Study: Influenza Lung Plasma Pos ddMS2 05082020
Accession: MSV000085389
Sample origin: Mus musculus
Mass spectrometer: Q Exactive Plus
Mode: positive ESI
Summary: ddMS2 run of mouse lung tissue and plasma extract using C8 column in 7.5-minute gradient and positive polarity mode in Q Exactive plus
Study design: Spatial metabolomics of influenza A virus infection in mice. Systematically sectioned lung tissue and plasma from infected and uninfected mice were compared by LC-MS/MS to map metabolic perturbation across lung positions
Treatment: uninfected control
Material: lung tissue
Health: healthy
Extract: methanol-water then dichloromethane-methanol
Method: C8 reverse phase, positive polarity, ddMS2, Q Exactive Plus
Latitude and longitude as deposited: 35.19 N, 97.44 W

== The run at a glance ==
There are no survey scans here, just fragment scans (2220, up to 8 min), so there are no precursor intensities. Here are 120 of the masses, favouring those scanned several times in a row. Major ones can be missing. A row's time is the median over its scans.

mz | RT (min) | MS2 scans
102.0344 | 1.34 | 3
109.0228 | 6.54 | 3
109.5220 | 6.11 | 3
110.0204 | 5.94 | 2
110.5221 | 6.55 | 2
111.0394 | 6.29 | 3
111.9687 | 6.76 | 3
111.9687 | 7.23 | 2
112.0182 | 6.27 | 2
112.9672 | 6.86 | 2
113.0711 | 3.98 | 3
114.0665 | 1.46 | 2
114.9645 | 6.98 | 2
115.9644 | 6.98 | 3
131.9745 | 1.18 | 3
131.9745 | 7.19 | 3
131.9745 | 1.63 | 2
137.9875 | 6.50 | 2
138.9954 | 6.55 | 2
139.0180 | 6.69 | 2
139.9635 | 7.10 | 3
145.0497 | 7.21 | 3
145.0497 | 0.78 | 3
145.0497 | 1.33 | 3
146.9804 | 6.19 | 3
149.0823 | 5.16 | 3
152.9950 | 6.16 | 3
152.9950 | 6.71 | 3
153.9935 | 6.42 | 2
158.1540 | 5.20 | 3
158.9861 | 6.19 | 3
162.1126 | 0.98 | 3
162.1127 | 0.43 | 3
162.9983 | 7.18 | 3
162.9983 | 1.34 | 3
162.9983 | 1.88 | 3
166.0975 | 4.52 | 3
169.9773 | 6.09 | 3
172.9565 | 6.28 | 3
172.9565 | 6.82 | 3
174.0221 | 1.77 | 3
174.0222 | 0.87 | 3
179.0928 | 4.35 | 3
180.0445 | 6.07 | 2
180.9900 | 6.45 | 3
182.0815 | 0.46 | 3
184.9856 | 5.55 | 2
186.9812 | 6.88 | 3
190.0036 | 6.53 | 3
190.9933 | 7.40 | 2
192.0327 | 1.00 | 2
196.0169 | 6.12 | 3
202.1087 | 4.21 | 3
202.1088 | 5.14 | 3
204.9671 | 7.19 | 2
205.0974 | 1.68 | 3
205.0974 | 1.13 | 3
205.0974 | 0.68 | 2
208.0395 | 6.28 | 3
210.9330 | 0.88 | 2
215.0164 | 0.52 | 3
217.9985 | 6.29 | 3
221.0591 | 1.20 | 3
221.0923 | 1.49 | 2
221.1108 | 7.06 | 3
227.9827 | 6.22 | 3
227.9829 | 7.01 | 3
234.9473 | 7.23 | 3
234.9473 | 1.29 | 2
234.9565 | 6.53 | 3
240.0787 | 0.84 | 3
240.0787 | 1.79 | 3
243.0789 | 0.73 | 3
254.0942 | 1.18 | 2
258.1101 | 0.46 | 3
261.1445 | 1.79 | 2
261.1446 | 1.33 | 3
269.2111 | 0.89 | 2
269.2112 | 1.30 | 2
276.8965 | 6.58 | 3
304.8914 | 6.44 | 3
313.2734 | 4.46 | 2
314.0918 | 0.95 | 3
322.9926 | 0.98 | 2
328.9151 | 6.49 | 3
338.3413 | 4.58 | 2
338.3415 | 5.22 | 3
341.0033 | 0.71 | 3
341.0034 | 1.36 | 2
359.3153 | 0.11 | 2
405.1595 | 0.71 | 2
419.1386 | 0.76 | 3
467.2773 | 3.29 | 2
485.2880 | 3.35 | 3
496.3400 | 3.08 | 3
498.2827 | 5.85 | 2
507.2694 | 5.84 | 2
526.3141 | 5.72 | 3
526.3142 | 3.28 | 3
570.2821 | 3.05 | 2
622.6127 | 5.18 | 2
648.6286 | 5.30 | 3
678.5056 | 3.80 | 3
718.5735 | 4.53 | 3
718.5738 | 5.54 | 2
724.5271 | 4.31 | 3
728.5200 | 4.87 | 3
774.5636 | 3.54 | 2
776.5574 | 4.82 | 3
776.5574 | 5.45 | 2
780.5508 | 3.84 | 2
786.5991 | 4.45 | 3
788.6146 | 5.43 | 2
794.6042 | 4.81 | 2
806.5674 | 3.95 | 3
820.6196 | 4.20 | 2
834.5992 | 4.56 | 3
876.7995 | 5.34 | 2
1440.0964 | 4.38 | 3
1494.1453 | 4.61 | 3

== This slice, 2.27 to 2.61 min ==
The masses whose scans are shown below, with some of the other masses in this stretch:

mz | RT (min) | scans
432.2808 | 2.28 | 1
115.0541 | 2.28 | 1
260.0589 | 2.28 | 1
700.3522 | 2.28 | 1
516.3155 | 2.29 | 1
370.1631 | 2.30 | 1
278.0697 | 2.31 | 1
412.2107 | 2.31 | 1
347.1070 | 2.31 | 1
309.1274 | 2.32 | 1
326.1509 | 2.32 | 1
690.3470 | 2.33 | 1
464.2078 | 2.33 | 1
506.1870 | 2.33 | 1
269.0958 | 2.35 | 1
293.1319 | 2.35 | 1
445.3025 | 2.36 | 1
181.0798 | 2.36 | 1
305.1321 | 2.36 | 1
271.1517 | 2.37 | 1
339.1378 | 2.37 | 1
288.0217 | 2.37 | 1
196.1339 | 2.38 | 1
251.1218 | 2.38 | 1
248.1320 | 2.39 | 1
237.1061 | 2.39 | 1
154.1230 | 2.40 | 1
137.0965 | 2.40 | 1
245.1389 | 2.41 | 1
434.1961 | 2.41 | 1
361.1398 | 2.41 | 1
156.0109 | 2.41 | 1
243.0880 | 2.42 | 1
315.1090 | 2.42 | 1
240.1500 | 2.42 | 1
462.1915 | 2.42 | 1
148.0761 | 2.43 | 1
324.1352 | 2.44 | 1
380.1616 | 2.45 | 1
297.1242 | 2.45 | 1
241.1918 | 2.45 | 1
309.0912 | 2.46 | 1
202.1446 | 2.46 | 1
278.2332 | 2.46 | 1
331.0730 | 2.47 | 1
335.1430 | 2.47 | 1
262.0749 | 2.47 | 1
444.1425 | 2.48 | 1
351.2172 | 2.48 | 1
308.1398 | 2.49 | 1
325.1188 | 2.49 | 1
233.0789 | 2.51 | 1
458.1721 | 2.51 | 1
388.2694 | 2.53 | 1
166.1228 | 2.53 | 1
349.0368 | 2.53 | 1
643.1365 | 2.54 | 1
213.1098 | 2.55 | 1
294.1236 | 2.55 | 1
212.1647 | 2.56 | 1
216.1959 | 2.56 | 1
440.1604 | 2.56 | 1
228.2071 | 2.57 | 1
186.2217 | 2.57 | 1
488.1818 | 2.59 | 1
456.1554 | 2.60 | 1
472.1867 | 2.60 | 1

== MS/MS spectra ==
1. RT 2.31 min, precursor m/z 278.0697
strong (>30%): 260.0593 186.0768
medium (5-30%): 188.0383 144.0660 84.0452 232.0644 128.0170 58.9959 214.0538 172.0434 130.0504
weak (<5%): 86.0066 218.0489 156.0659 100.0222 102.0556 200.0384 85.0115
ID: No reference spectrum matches. Formula candidates: C10H16NO6S+ 0.81. The first would be C10H15NO6S as [M+H]+. Under C10H16NO6S+: fragments: 260.0593 C10H14NO5S+, 232.0644 C9H14NO4S+, 218.0489 C8H12NO4S+, 214.0538 C9H12NO3S+, 188.0383 C7H10NO3S+, 186.0768 C8H12NO4+, 172.0434 C7H10NO2S+, 156.0659 C7H10NO3+, 144.0660 C6H10NO3+, 130.0504 C5H8NO3+, 128.0170 C5H6NOS+, 86.0066 C3H4NS+, 84.0452 C4H6NO+, 58.9959 C2H3S+.

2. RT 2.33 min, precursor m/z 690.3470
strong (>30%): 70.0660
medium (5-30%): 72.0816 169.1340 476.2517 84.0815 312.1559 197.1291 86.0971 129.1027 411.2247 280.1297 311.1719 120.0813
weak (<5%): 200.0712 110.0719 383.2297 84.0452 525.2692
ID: Likely formula C32H47N7O10 ([M+H]+, ion C32H48N7O10+).
Fragment ions: 70.0660 C4H8N+; 72.0816 C4H10N+; 84.0815 C5H10N+; 86.0971 C5H12N+; 120.0813 C8H10N+; 129.1027 C6H13N2O+; 169.1340 C9H17N2O+; 197.1291 C10H17N2O2+; 200.0712 C12H10NO2+
Candidates for C32H47N7O10 [M+H]+, with the chance of each: CC(C)C(N)C(=O)NC(CC(=O)O)C(=O)N1CCCC1C(=O)NC(C(=O)NC(CC(N)=O)C(=O)NC(Cc1ccccc1)C(=O)O)C(C)C (in silico) 0.15; something else 0.85

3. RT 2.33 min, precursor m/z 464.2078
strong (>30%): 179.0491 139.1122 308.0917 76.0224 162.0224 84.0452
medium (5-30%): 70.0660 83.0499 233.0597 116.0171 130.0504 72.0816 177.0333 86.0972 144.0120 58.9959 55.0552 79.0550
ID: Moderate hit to 4-hydroxynonenal glutathione, CCCCCC(O)C(CC=O)SCC(NC(=O)CCC(N)C(=O)O)C(=O)NCC(=O)O; C19H33N3O8S as [M+H]+. The formula is firmer than the structure.
Fragment ions: 76.0224 C2H6NS+; 83.0499 C5H7O+; 84.0452 C4H6NO+; 86.0972 C5H12N+; 116.0171 C4H6NOS+; 130.0504 C5H8NO3+; 139.1122 C9H15O+; 162.0224 C5H8NO3S+; 179.0491 C5H11N2O3S+; 308.0917 C10H18N3O6S+

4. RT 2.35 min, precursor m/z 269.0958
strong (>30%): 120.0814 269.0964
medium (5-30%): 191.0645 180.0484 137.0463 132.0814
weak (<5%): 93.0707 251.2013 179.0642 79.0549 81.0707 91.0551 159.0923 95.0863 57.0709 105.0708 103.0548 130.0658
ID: Ion formula probably C12H17N2O3S+. A better scan would help confirm this.
Fragment ions: 93.0707 C7H9+; 120.0814 C8H10N+; 132.0814 C9H10N+; 180.0484 C9H10NOS+ (C3H7NO2 lost); 191.0645 C10H11N2S+ (C2H6O3 lost); 269.0964 C12H17N2O3S+ precursor
Candidates for C12H16N2O3S [M+H]+, with the chance of each: Cc1cccc(CO)c1NC1=NCCCS1(=O)=O (in silico) 0.15; something else 0.85

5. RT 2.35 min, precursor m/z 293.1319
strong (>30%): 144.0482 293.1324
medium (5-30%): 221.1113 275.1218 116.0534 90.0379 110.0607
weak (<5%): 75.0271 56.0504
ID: Ion formula probably C15H21N2O2S+.
Fragment ions: 75.0271 C3H7S+; 90.0379 C3H8NS+; 110.0607 C6H8NO+; 116.0534 C5H10NS+; 144.0482 C6H10NOS+; 221.1113 C12H17N2S+ (C3H4O2 lost); 275.1218 C15H19N2OS+ (H2O lost); 293.1324 C15H21N2O2S+ precursor

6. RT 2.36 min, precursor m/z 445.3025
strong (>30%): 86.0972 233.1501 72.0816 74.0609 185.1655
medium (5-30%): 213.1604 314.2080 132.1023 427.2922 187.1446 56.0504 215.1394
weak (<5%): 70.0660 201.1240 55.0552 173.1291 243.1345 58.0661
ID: Likely formula C21H40N4O6 ([M+H]+, ion C21H41N4O6+).
Fragment ions: 56.0504 C3H6N+; 72.0816 C4H10N+; 74.0609 C3H8NO+; 86.0972 C5H12N+; 132.1023 C6H14NO2+; 185.1655 C10H21N2O+; 187.1446 C9H19N2O2+; 213.1604 C11H21N2O2+; 215.1394 C10H19N2O3+; 233.1501 C10H21N2O4+; 314.2080 C15H28N3O4+; 427.2922 C21H39N4O5+ (H2O lost)

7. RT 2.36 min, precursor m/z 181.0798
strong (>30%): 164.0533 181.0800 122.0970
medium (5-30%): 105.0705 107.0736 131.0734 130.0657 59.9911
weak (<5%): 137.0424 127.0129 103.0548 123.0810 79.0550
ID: Likely formula C9H12N2S ([M+H]+, ion C9H13N2S+).
Fragment ions: 59.9911 CH2NS+; 105.0705 C8H9+ (CH4N2S lost); 107.0736 C7H9N+•; 122.0970 C8H12N+ (CHNS lost); 130.0657 C9H8N+; 137.0424 C8H9S+ (CH4N2 lost); 164.0533 C9H10NS+ (NH3 lost); 181.0800 C9H13N2S+ precursor
Candidates for C9H12N2S [M+H]+, with the chance of each: (2,6-dimethylphenyl)thiourea, Cc1cccc(C)c1NC(N)=S 0.45; something else 0.55

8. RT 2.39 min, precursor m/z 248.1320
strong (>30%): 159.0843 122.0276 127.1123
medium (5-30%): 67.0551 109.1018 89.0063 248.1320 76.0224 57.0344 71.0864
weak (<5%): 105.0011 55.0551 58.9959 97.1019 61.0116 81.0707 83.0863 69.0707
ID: Likely formula C11H21NO3S ([M+H]+, ion C11H22NO3S+).
Fragment ions: 55.0551 C4H7+; 57.0344 C3H5O+; 67.0551 C5H7+; 71.0864 C5H11+; 76.0224 C2H6NS+; 89.0063 C3H5OS+; 105.0011 C3H5O2S+; 109.1018 C8H13+; 122.0276 C3H8NO2S+; 127.1123 C8H15O+; 159.0843 C8H15OS+ (C3H7NO2 lost); 248.1320 C11H22NO3S+ precursor
Candidates for C11H21NO3S [M+H]+, with the chance of each: CCCCCC(=O)CCSCC(N)C(=O)O (in silico) 0.16; something else 0.84

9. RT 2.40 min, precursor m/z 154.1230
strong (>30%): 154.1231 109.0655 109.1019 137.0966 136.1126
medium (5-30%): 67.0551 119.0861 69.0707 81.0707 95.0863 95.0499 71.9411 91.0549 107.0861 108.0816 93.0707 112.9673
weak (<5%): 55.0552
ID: Composition C9H16NO+; not identified further.
Fragment ions: 55.0552 C4H7+ (C5H9NO lost); 67.0551 C5H7+ (C4H9NO lost); 69.0707 C5H9+ (C4H7NO lost); 81.0707 C6H9+ (C3H7NO lost); 91.0549 C7H7+; 93.0707 C7H9+ (C2H7NO lost); 95.0499 C6H7O+ (C3H9N lost); 95.0863 C7H11+ (C2H5NO lost); 107.0861 C8H11+ (CH5NO lost); 108.0816 C7H10N+ (C2H6O lost); 109.0655 C7H9O+ (C2H7N lost); 109.1019 C8H13+ (CH3NO lost); 119.0861 C9H11+ (H2O + NH3 lost); 136.1126 C9H14N+ (H2O lost); 137.0966 C9H13O+ (NH3 lost); 154.1231 C9H16NO+ precursor

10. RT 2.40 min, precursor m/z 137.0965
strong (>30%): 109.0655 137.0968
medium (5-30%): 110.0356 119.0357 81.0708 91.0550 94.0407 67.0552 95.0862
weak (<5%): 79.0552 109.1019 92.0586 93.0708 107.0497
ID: Composition C9H13O+; not identified further.
Fragment ions: 67.0552 C5H7+ (C4H6O lost); 81.0708 C6H9+ (C3H4O lost); 91.0550 C7H7+ (C2H6O lost); 95.0862 C7H11+ (C2H2O lost); 109.0655 C7H9O+ (C2H4 lost); 137.0968 C9H13O+ precursor

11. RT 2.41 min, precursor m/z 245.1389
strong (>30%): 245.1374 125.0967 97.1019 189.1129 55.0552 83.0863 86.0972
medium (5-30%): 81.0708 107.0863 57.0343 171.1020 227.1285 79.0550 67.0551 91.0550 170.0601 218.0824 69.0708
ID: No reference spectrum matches. No confident formula. Precursor loses H2O to 227.1285, C6H10O5 to 83.0863. Fragments with one fitting formula: 125.0967 C8H13O+, 107.0863 C8H11+, 97.1019 C7H13+, 86.0972 C5H12N+, 83.0863 C6H11+, 81.0708 C6H9+, 79.0550 C6H7+, 69.0708 C5H9+, 67.0551 C5H7+, 57.0343 C3H5O+, 55.0552 C4H7+. Commonly read as 86.0972 (leucine or isoleucine immonium), though other structures fit.

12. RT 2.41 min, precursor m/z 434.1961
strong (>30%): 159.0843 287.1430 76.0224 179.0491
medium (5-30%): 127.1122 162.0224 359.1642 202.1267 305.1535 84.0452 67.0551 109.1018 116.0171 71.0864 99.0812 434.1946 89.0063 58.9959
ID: Likely formula C18H31N3O7S ([M+H]+, ion C18H32N3O7S+).
Fragment ions: 58.9959 C2H3S+; 67.0551 C5H7+; 71.0864 C5H11+; 76.0224 C2H6NS+; 84.0452 C4H6NO+; 89.0063 C3H5OS+; 99.0812 C6H11O+; 109.1018 C8H13+; 116.0171 C4H6NOS+; 127.1122 C8H15O+; 159.0843 C8H15OS+; 162.0224 C5H8NO3S+; 179.0491 C5H11N2O3S+; 202.1267 C10H20NOS+; 287.1430 C13H23N2O3S+; 305.1535 C13H25N2O4S+; 359.1642 C16H27N2O5S+ (C2H5NO2 lost); 434.1946 C18H32N3O7S+ precursor
Candidates for C18H31N3O7S [M+H]+, with the chance of each: CCCCCC(=O)CCSCC(NC(=O)CCC(N)C(=O)O)C(=O)NCC(=O)O (in silico) 0.21; something else 0.79

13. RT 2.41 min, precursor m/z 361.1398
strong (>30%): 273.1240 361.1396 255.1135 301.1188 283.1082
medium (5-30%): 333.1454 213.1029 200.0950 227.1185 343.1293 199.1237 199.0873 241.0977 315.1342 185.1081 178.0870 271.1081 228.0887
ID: Likely formula C18H20N2O6 ([M+H]+, ion C18H21N2O6+).
Fragment ions: 178.0870 C10H12NO2+; 185.1081 C12H13N2+; 199.0873 C12H11N2O+; 199.1237 C13H15N2+; 200.0950 C12H12N2O+•; 213.1029 C13H13N2O+; 227.1185 C14H15N2O+; 228.0887 C10H14NO5+; 241.0977 C14H13N2O2+; 255.1135 C15H15N2O2+; 271.1081 C15H15N2O3+ (C3H6O3 lost); 273.1240 C15H17N2O3+ (C3H4O3 lost); 283.1082 C16H15N2O3+ (C2H6O3 lost); 301.1188 C16H17N2O4+ (C2H4O2 lost); 333.1454 C17H21N2O5+ (CO lost); 343.1293 C18H19N2O5+ (H2O lost); 361.1396 C18H21N2O6+ precursor
Candidates for C18H20N2O6 [M+H]+, with the chance of each: CC1=C(CCC(=O)O)C(=Cc2[nH]c(C=O)c(C)c2CCC(=O)O)NC1=O (in silico) 0.09; Cc1c(-c2[nH]c(C=O)c(CCC(=O)O)c2C)[nH]c(C=O)c1CCC(=O)O (in silico) 0.03; Cc1c(C=O)[nH]c(-c2[nH]c(C=O)c(C)c2CCC(=O)O)c1CCC(=O)O (in silico) 0.03; something else 0.85

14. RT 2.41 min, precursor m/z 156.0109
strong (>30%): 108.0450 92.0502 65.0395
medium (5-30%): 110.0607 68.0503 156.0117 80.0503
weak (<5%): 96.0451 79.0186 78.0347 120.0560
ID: Composition C6H6NO2S+; not identified further.
Fragment ions: 65.0395 C5H5+ (CHNO2S lost); 68.0503 C4H6N+ (C2O2S lost); 80.0503 C5H6N+ (CO2S lost); 92.0502 C6H6N+ (O2S lost); 108.0450 C6H6NO+ (OS lost); 156.0117 C6H6NO2S+ precursor

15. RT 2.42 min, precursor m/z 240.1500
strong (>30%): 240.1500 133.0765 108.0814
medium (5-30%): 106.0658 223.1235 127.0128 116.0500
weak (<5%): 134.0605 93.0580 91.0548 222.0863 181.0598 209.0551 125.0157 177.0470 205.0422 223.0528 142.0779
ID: Ditolylguanidine, C15H17N3, [M+H]+, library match (level 2). SMILES Cc1ccccc1N=C(N)Nc1ccccc1C Stereochemistry is not determined.
Fragment ions: 91.0548 C7H7+ (piece *c1ccccc1C); 106.0658 C7H8N+ (piece *Nc1ccccc1C); 108.0814 C7H10N+ (piece *Nc1ccccc1C); 116.0500 C8H6N+; 133.0765 C8H9N2+ (piece *C(N)=Nc1ccccc1C); 223.1235 C15H15N2+ (NH3 lost); 240.1500 C15H18N3+ precursor

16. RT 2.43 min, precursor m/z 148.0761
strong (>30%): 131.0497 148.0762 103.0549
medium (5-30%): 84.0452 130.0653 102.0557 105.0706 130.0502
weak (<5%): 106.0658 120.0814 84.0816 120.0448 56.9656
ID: Composition C9H10NO+; not identified further. Likely class: Cinnamic acids and derivatives.
Fragment ions: 84.0452 C4H6NO+ (C5H4 lost); 103.0549 C8H7+ (CH3NO lost); 105.0706 C8H9+ (HNCO lost); 106.0658 C7H8N+ (C2H2O lost); 130.0653 C9H8N+ (H2O lost); 131.0497 C9H7O+ (NH3 lost); 148.0762 C9H10NO+ precursor

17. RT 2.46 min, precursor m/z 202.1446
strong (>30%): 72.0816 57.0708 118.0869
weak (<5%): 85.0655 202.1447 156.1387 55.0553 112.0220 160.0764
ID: Likely formula C10H19NO3 ([M+H]+, ion C10H20NO3+). Likely class: Carboxylic acids and derivatives.
Fragment ions: 57.0708 C4H9+; 72.0816 C4H10N+; 85.0655 C5H9O+; 118.0869 C5H12NO2+ (C5H8O lost); 202.1447 C10H20NO3+ precursor
Candidates for C10H19NO3 [M+H]+, with the chance of each: 3-methyl-2-(2-methylbutanoylamino)butanoic acid, CCC(C)C(=O)NC(C(=O)O)C(C)C (in silico) 0.07; CC(C)CC(=O)NC(C(=O)O)C(C)C 0.04; something else 0.89

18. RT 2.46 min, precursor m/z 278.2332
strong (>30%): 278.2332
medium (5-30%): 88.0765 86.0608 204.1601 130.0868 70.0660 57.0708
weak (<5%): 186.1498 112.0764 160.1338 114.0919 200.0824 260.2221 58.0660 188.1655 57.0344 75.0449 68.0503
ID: Likely formula C14H31NO4 ([M+H]+, ion C14H32NO4+).
Fragment ions: 57.0344 C3H5O+; 57.0708 C4H9+; 58.0660 C3H8N+; 68.0503 C4H6N+; 70.0660 C4H8N+; 75.0449 C3H7O2+; 86.0608 C4H8NO+; 88.0765 C4H10NO+; 112.0764 C6H10NO+; 114.0919 C6H12NO+; 130.0868 C6H12NO2+; 160.1338 C8H18NO2+; 188.1655 C10H22NO2+ (C4H10O2 lost); 204.1601 C10H22NO3+ (C4H10O lost); 278.2332 C14H32NO4+ precursor
Candidates for C14H31NO4 [M+H]+, with the chance of each: 1-butoxy-3-[(3-butoxy-2-hydroxypropyl)amino]propan-2-ol, CCCCOCC(O)CNCC(O)COCCCC 0.44; something else 0.56

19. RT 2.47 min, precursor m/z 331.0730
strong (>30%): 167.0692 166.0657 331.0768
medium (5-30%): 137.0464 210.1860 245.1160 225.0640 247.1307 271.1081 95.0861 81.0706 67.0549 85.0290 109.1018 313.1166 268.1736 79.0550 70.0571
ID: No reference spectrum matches. No confident formula. Fragments with one fitting formula: 137.0464 C5H5N4O+, 109.1018 C8H13+, 95.0861 C7H11+, 85.0290 C4H5O2+, 81.0706 C6H9+, 79.0550 C6H7+, 67.0549 C5H7+.

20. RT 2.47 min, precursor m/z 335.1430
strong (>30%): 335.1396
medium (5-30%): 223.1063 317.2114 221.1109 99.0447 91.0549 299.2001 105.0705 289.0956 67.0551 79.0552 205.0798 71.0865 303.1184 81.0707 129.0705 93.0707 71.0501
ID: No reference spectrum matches. No confident formula. Precursor loses CH4O to 303.1184. Fragments with one fitting formula: 129.0705 C10H9+, 105.0705 C8H9+, 99.0447 C5H7O2+, 93.0707 C7H9+, 91.0549 C7H7+, 81.0707 C6H9+, 79.0552 C6H7+, 71.0865 C5H11+, 71.0501 C4H7O+, 67.0551 C5H7+. Commonly read as 91.0549 (benzyl or tropylium), though other structures fit.

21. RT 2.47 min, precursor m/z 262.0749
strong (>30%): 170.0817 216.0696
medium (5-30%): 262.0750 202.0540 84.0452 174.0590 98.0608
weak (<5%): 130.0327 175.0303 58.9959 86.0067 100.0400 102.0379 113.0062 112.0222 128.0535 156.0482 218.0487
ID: Composition C10H16NO5S+; not identified further. Likely class: Carboxylic acids and derivatives.
Fragment ions: 58.9959 C2H3S+; 84.0452 C4H6NO+; 98.0608 C5H8NO+; 130.0327 C5H8NOS+; 170.0817 C8H12NO3+ (C2H4O2S lost); 174.0590 C7H12NO2S+ (C3H4O3 lost); 202.0540 C8H12NO3S+ (C2H4O2 lost); 216.0696 C9H14NO3S+ (CH2O2 lost); 262.0750 C10H16NO5S+ precursor
Candidates for C10H17NO6S [M+H-H2O]+, with the chance of each: O=C(O)CCCC(NC(CCS)C(=O)O)C(=O)O 0.06; CSCCC(NC(CCC(=O)O)C(=O)O)C(=O)O 0.04; something else 0.90

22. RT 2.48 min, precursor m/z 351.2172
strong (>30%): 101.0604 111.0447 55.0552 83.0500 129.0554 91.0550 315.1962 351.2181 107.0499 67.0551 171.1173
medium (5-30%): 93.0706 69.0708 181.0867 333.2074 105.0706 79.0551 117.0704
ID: [M+H]+ of C20H30O5; best candidate, uncertain: PGI3, CCC=CCC(O)C=CC1C(O)CC2OC(=CCCCC(=O)O)CC21.
Fragment ions: 55.0552 C4H7+; 67.0551 C5H7+; 69.0708 C5H9+; 79.0551 C6H7+; 83.0500 C5H7O+; 91.0550 C7H7+; 93.0706 C7H9+; 101.0604 C5H9O2+; 105.0706 C8H9+; 107.0499 C7H7O+; 111.0447 C6H7O2+; 117.0704 C9H9+; 129.0554 C6H9O3+; 171.1173 C13H15+; 181.0867 C10H13O3+; 315.1962 C20H27O3+ (2 H2O lost); 333.2074 C20H29O4+ (H2O lost); 351.2181 C20H31O5+ precursor
Candidates for C20H30O5 [M+H]+, with the chance of each: PGI3, CCC=CCC(O)C=CC1C(O)CC2OC(=CCCCC(=O)O)CC21 0.65; something else 0.35

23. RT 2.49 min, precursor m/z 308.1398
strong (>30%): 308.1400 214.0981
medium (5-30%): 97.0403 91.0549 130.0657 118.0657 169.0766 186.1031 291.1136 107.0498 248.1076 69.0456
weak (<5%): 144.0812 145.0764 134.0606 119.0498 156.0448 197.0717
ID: Composition C18H18N3O2+; not identified further.
Fragment ions: 69.0456 C3H5N2+; 91.0549 C7H7+; 97.0403 C4H5N2O+; 107.0498 C7H7O+; 118.0657 C8H8N+; 119.0498 C8H7O+; 130.0657 C9H8N+; 134.0606 C8H8NO+; 144.0812 C10H10N+; 145.0764 C9H9N2+; 169.0766 C11H9N2+; 186.1031 C11H12N3+; 214.0981 C12H12N3O+ (C6H6O lost); 248.1076 C17H14NO+ (CH4N2O lost); 291.1136 C18H15N2O2+ (NH3 lost); 308.1400 C18H18N3O2+ precursor

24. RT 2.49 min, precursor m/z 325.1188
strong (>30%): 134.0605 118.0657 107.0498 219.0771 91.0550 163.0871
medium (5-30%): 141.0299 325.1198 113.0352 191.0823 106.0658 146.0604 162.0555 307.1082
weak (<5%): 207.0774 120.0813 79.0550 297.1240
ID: Likely formula C18H16N2O4 ([M+H]+, ion C18H17N2O4+).
Fragment ions: 91.0550 C7H7+; 106.0658 C7H8N+; 107.0498 C7H7O+; 113.0352 C4H5N2O2+; 118.0657 C8H8N+; 134.0605 C8H8NO+; 141.0299 C5H5N2O3+; 146.0604 C9H8NO+; 162.0555 C9H8NO2+; 163.0871 C9H11N2O+; 191.0823 C10H11N2O2+; 219.0771 C11H11N2O3+; 307.1082 C18H15N2O3+ (H2O lost); 325.1198 C18H17N2O4+ precursor

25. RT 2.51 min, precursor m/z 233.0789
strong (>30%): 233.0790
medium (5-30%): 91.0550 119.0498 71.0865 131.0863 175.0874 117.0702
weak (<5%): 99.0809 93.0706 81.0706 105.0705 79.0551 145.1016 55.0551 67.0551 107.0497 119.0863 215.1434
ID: Likely formula C11H14O4 ([M+Na]+, ion C11H14NaO4+). Another ion of the same compound would help confirm this.
Fragment ions: 55.0551 C4H7+; 67.0551 C5H7+; 71.0865 C5H11+; 79.0551 C6H7+; 81.0706 C6H9+; 91.0550 C7H7+; 93.0706 C7H9+; 99.0809 C6H11O+; 105.0705 C8H9+; 107.0497 C7H7O+; 117.0702 C9H9+; 119.0498 C8H7O+; 119.0863 C9H11+; 131.0863 C10H11+; 233.0790 C11H14NaO4+ precursor

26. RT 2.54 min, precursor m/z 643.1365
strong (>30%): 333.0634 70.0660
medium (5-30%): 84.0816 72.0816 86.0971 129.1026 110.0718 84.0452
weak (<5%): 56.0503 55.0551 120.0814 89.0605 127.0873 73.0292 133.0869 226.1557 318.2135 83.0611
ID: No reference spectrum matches. No confident formula. Fragments with one fitting formula: 110.0718 C5H8N3+, 86.0971 C5H12N+, 84.0816 C5H10N+, 84.0452 C4H6NO+, 72.0816 C4H10N+, 70.0660 C4H8N+. Commonly read as 86.0971 (leucine or isoleucine immonium), 84.0816 (lysine or pipecolate immonium), 70.0660 (proline immonium), though other structures fit.

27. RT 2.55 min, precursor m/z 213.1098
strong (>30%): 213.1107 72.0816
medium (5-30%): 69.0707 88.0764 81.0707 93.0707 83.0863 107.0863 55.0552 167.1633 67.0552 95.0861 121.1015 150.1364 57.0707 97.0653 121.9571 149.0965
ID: Ion formula probably C9H18NaO4+.
Fragment ions: 55.0552 C4H7+; 57.0707 C4H9+; 67.0552 C5H7+; 69.0707 C5H9+; 81.0707 C6H9+; 83.0863 C6H11+; 93.0707 C7H9+; 95.0861 C7H11+; 97.0653 C6H9O+; 107.0863 C8H11+; 121.1015 C9H13+; 213.1107 C9H18NaO4+ precursor

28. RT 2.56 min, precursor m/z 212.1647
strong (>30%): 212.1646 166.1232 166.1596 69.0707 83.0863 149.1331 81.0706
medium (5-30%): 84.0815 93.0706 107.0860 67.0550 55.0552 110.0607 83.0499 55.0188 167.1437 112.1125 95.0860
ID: Composition C12H22NO2+; not identified further.
Fragment ions: 55.0188 C3H3O+; 55.0552 C4H7+; 67.0550 C5H7+; 69.0707 C5H9+; 81.0706 C6H9+; 83.0499 C5H7O+; 83.0863 C6H11+; 84.0815 C5H10N+; 93.0706 C7H9+; 95.0860 C7H11+; 107.0860 C8H11+; 110.0607 C6H8NO+; 112.1125 C7H14N+; 149.1331 C11H17+ (CH5NO2 lost); 166.1232 C10H16NO+ (C2H6O lost); 166.1596 C11H20N+ (CH2O2 lost); 167.1437 C11H19O+ (CH3NO lost); 212.1646 C12H22NO2+ precursor

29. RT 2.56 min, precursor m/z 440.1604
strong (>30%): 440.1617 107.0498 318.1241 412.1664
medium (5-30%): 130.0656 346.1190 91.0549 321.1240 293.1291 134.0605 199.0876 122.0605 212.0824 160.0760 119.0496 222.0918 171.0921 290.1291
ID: Likely formula C26H21N3O4 ([M+H]+, ion C26H22N3O4+).
Fragment ions: 91.0549 C7H7+; 107.0498 C7H7O+; 119.0496 C8H7O+; 122.0605 C7H8NO+; 130.0656 C9H8N+; 134.0605 C8H8NO+; 160.0760 C10H10NO+; 171.0921 C11H11N2+; 199.0876 C12H11N2O+; 212.0824 C12H10N3O+; 222.0918 C15H12NO+; 293.1291 C18H17N2O2+; 318.1241 C19H16N3O2+; 321.1240 C19H17N2O3+; 412.1664 C25H22N3O3+ (CO lost); 440.1617 C26H22N3O4+ precursor
Candidates for C26H21N3O4 [M+H]+, with the chance of each: Yellow compound, O=C1C(Cc2ccc(O)cc2)=NC2=C(Cc3ccccc3)N=C(c3ccc(O)cc3)C(O)N12 0.31; something else 0.69

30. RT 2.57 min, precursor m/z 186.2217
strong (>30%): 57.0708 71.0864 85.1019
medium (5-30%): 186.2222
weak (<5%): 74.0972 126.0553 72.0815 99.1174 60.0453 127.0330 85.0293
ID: Composition C12H28N+; not identified further.
Fragment ions: 57.0708 C4H9+; 71.0864 C5H11+; 85.1019 C6H13+; 186.2222 C12H28N+ precursor

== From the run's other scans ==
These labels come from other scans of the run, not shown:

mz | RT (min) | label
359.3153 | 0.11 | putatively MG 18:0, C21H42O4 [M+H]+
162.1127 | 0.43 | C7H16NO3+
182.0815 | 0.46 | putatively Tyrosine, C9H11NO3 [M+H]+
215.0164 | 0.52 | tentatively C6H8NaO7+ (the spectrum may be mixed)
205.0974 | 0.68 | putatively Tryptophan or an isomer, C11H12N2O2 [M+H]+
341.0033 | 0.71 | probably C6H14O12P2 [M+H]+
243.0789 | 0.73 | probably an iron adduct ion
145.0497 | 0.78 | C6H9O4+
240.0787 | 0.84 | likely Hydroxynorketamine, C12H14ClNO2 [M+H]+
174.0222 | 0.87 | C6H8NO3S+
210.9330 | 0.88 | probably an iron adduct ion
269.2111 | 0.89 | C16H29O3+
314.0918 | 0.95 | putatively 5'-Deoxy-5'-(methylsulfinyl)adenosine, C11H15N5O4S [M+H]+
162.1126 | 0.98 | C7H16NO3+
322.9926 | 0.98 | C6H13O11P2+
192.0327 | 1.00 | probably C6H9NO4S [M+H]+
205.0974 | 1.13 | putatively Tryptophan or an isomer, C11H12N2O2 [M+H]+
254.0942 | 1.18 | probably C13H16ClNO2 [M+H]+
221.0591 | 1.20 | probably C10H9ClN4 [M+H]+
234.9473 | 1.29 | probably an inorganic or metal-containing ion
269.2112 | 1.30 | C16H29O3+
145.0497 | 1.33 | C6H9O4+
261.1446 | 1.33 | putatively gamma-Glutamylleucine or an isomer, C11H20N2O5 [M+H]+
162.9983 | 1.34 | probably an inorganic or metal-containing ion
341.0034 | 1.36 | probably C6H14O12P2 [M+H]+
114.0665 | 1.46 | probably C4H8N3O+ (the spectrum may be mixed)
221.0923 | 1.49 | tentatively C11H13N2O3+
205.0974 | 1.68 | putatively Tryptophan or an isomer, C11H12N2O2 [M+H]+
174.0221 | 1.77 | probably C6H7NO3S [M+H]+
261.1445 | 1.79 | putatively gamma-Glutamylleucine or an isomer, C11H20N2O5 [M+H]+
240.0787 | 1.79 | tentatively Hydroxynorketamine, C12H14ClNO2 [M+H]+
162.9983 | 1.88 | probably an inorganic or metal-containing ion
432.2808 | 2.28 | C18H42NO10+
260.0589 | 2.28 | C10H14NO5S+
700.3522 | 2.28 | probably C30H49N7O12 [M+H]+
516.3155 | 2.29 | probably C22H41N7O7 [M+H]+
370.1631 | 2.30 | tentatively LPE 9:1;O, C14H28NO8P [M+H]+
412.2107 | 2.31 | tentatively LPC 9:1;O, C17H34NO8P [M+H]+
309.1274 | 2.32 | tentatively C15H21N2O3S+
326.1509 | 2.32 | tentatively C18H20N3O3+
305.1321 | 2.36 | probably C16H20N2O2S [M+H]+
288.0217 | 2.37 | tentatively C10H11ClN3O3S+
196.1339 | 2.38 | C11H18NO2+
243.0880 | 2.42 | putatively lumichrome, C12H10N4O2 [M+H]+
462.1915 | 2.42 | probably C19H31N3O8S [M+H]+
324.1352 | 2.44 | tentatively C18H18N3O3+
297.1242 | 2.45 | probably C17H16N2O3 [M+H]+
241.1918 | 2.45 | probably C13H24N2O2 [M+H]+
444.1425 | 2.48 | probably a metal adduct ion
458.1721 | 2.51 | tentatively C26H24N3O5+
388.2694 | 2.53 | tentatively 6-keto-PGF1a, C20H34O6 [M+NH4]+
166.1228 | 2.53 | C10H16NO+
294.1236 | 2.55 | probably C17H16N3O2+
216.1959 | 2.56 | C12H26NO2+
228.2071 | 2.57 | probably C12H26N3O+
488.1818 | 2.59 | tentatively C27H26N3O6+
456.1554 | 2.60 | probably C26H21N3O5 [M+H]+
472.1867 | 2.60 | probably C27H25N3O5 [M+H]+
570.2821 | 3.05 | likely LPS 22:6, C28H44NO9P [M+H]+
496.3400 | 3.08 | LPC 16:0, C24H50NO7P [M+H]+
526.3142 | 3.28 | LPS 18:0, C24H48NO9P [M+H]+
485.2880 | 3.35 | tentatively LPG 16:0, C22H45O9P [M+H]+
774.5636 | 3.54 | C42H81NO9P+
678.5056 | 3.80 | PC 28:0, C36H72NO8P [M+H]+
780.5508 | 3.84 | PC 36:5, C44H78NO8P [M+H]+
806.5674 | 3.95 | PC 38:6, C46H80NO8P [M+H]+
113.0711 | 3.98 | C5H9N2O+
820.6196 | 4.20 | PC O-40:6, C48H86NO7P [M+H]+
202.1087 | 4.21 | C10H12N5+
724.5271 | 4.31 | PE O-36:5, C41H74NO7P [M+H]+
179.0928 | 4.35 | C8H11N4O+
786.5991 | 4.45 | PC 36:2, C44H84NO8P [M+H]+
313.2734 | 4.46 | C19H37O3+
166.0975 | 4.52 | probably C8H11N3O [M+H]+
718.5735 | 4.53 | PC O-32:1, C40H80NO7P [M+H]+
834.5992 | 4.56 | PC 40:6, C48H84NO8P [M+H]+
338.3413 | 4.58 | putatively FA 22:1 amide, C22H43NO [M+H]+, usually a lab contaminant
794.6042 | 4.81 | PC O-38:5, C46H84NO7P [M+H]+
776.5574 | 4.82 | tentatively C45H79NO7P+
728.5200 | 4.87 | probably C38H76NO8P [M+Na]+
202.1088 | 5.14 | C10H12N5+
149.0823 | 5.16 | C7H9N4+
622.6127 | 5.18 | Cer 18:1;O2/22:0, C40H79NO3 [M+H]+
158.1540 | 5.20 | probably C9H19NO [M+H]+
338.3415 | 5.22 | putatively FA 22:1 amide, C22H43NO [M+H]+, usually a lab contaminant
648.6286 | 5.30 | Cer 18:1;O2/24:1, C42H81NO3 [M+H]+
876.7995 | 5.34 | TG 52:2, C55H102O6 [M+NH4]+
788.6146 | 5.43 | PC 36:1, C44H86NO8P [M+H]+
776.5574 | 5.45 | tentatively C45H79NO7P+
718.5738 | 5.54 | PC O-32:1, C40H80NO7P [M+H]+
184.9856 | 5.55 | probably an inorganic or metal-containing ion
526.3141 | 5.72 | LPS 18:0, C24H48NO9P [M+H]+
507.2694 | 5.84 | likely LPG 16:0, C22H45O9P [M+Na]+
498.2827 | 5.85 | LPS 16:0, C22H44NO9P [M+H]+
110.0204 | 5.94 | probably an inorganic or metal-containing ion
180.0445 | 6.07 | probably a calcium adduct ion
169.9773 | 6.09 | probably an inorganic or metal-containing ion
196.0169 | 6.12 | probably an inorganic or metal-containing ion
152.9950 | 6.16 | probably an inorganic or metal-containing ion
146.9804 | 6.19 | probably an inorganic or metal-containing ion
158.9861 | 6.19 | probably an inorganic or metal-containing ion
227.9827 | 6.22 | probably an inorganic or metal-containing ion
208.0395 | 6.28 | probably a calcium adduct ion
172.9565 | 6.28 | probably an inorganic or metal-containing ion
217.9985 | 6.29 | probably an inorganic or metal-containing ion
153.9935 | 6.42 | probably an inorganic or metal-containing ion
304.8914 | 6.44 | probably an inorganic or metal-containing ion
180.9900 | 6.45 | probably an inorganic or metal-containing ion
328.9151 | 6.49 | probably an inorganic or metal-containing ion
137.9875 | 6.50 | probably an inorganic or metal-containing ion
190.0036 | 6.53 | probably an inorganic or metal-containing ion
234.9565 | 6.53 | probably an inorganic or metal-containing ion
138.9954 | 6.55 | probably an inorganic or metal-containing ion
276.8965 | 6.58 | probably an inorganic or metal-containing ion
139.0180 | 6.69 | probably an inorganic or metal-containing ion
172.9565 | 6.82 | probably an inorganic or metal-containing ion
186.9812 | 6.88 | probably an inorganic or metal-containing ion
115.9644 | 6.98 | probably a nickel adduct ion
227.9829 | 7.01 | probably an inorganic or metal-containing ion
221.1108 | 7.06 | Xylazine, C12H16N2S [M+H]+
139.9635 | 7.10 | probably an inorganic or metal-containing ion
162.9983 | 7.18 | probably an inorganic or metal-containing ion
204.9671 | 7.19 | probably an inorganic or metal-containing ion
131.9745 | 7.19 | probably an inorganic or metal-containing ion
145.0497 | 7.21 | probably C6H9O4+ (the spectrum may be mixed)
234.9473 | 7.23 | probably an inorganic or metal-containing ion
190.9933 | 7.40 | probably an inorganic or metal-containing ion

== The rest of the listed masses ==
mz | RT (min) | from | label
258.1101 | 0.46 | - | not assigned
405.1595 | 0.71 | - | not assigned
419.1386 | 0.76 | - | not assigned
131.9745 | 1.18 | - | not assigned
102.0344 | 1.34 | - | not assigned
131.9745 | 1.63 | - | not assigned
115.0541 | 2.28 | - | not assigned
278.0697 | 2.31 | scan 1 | not assigned
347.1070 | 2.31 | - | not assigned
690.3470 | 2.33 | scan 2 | probably C32H47N7O10 [M+H]+
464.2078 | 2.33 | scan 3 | tentatively 4-hydroxynonenal glutathione or an isomer, C19H33N3O8S [M+H]+
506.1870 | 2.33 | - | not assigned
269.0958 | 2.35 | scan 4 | tentatively C12H17N2O3S+
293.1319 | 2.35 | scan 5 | tentatively C15H21N2O2S+
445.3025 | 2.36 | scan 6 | probably C21H40N4O6 [M+H]+
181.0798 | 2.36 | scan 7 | probably C9H12N2S [M+H]+
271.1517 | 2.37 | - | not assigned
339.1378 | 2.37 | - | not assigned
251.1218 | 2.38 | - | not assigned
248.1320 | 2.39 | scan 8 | probably C11H21NO3S [M+H]+
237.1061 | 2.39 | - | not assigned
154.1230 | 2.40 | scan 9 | C9H16NO+
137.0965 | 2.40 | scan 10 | C9H13O+
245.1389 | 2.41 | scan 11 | not assigned
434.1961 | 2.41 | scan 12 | probably C18H31N3O7S [M+H]+
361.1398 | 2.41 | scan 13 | probably C18H20N2O6 [M+H]+
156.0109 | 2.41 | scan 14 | C6H6NO2S+
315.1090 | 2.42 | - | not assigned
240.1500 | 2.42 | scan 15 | putatively Ditolylguanidine, C15H17N3 [M+H]+, usually a lab contaminant
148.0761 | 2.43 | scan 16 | C9H10NO+
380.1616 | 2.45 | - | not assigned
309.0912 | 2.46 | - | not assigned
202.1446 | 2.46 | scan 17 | probably C10H19NO3 [M+H]+
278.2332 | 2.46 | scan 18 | probably C14H31NO4 [M+H]+
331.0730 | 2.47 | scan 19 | not assigned
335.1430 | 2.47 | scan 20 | not assigned
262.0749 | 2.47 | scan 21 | C10H16NO5S+
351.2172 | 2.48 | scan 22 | tentatively PGI3, C20H30O5 [M+H]+
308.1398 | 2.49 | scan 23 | C18H18N3O2+
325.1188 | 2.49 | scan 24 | probably C18H16N2O4 [M+H]+
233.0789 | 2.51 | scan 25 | probably C11H14O4 [M+Na]+
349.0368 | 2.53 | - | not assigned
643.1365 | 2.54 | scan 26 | not assigned
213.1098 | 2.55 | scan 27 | tentatively C9H18NaO4+
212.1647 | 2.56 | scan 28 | C12H22NO2+
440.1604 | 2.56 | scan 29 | probably C26H21N3O4 [M+H]+
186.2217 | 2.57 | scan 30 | C12H28N+
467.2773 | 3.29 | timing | probably [M+H-H2O]+ of the molecule that gives 485.2880 (tentatively LPG 16:0)
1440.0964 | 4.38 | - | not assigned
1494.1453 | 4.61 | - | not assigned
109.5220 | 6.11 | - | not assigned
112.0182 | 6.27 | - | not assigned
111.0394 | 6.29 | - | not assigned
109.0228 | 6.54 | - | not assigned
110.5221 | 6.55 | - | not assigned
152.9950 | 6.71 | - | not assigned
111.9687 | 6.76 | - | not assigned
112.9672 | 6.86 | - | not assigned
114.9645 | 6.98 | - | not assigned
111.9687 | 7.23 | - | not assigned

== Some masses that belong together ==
- At 3.35 min, 2 masses probably come from one molecule, tentatively LPG 16:0 (C22H45O9P): 485.2880 [M+H]+ and 467.2773 [M+H-H2O]+.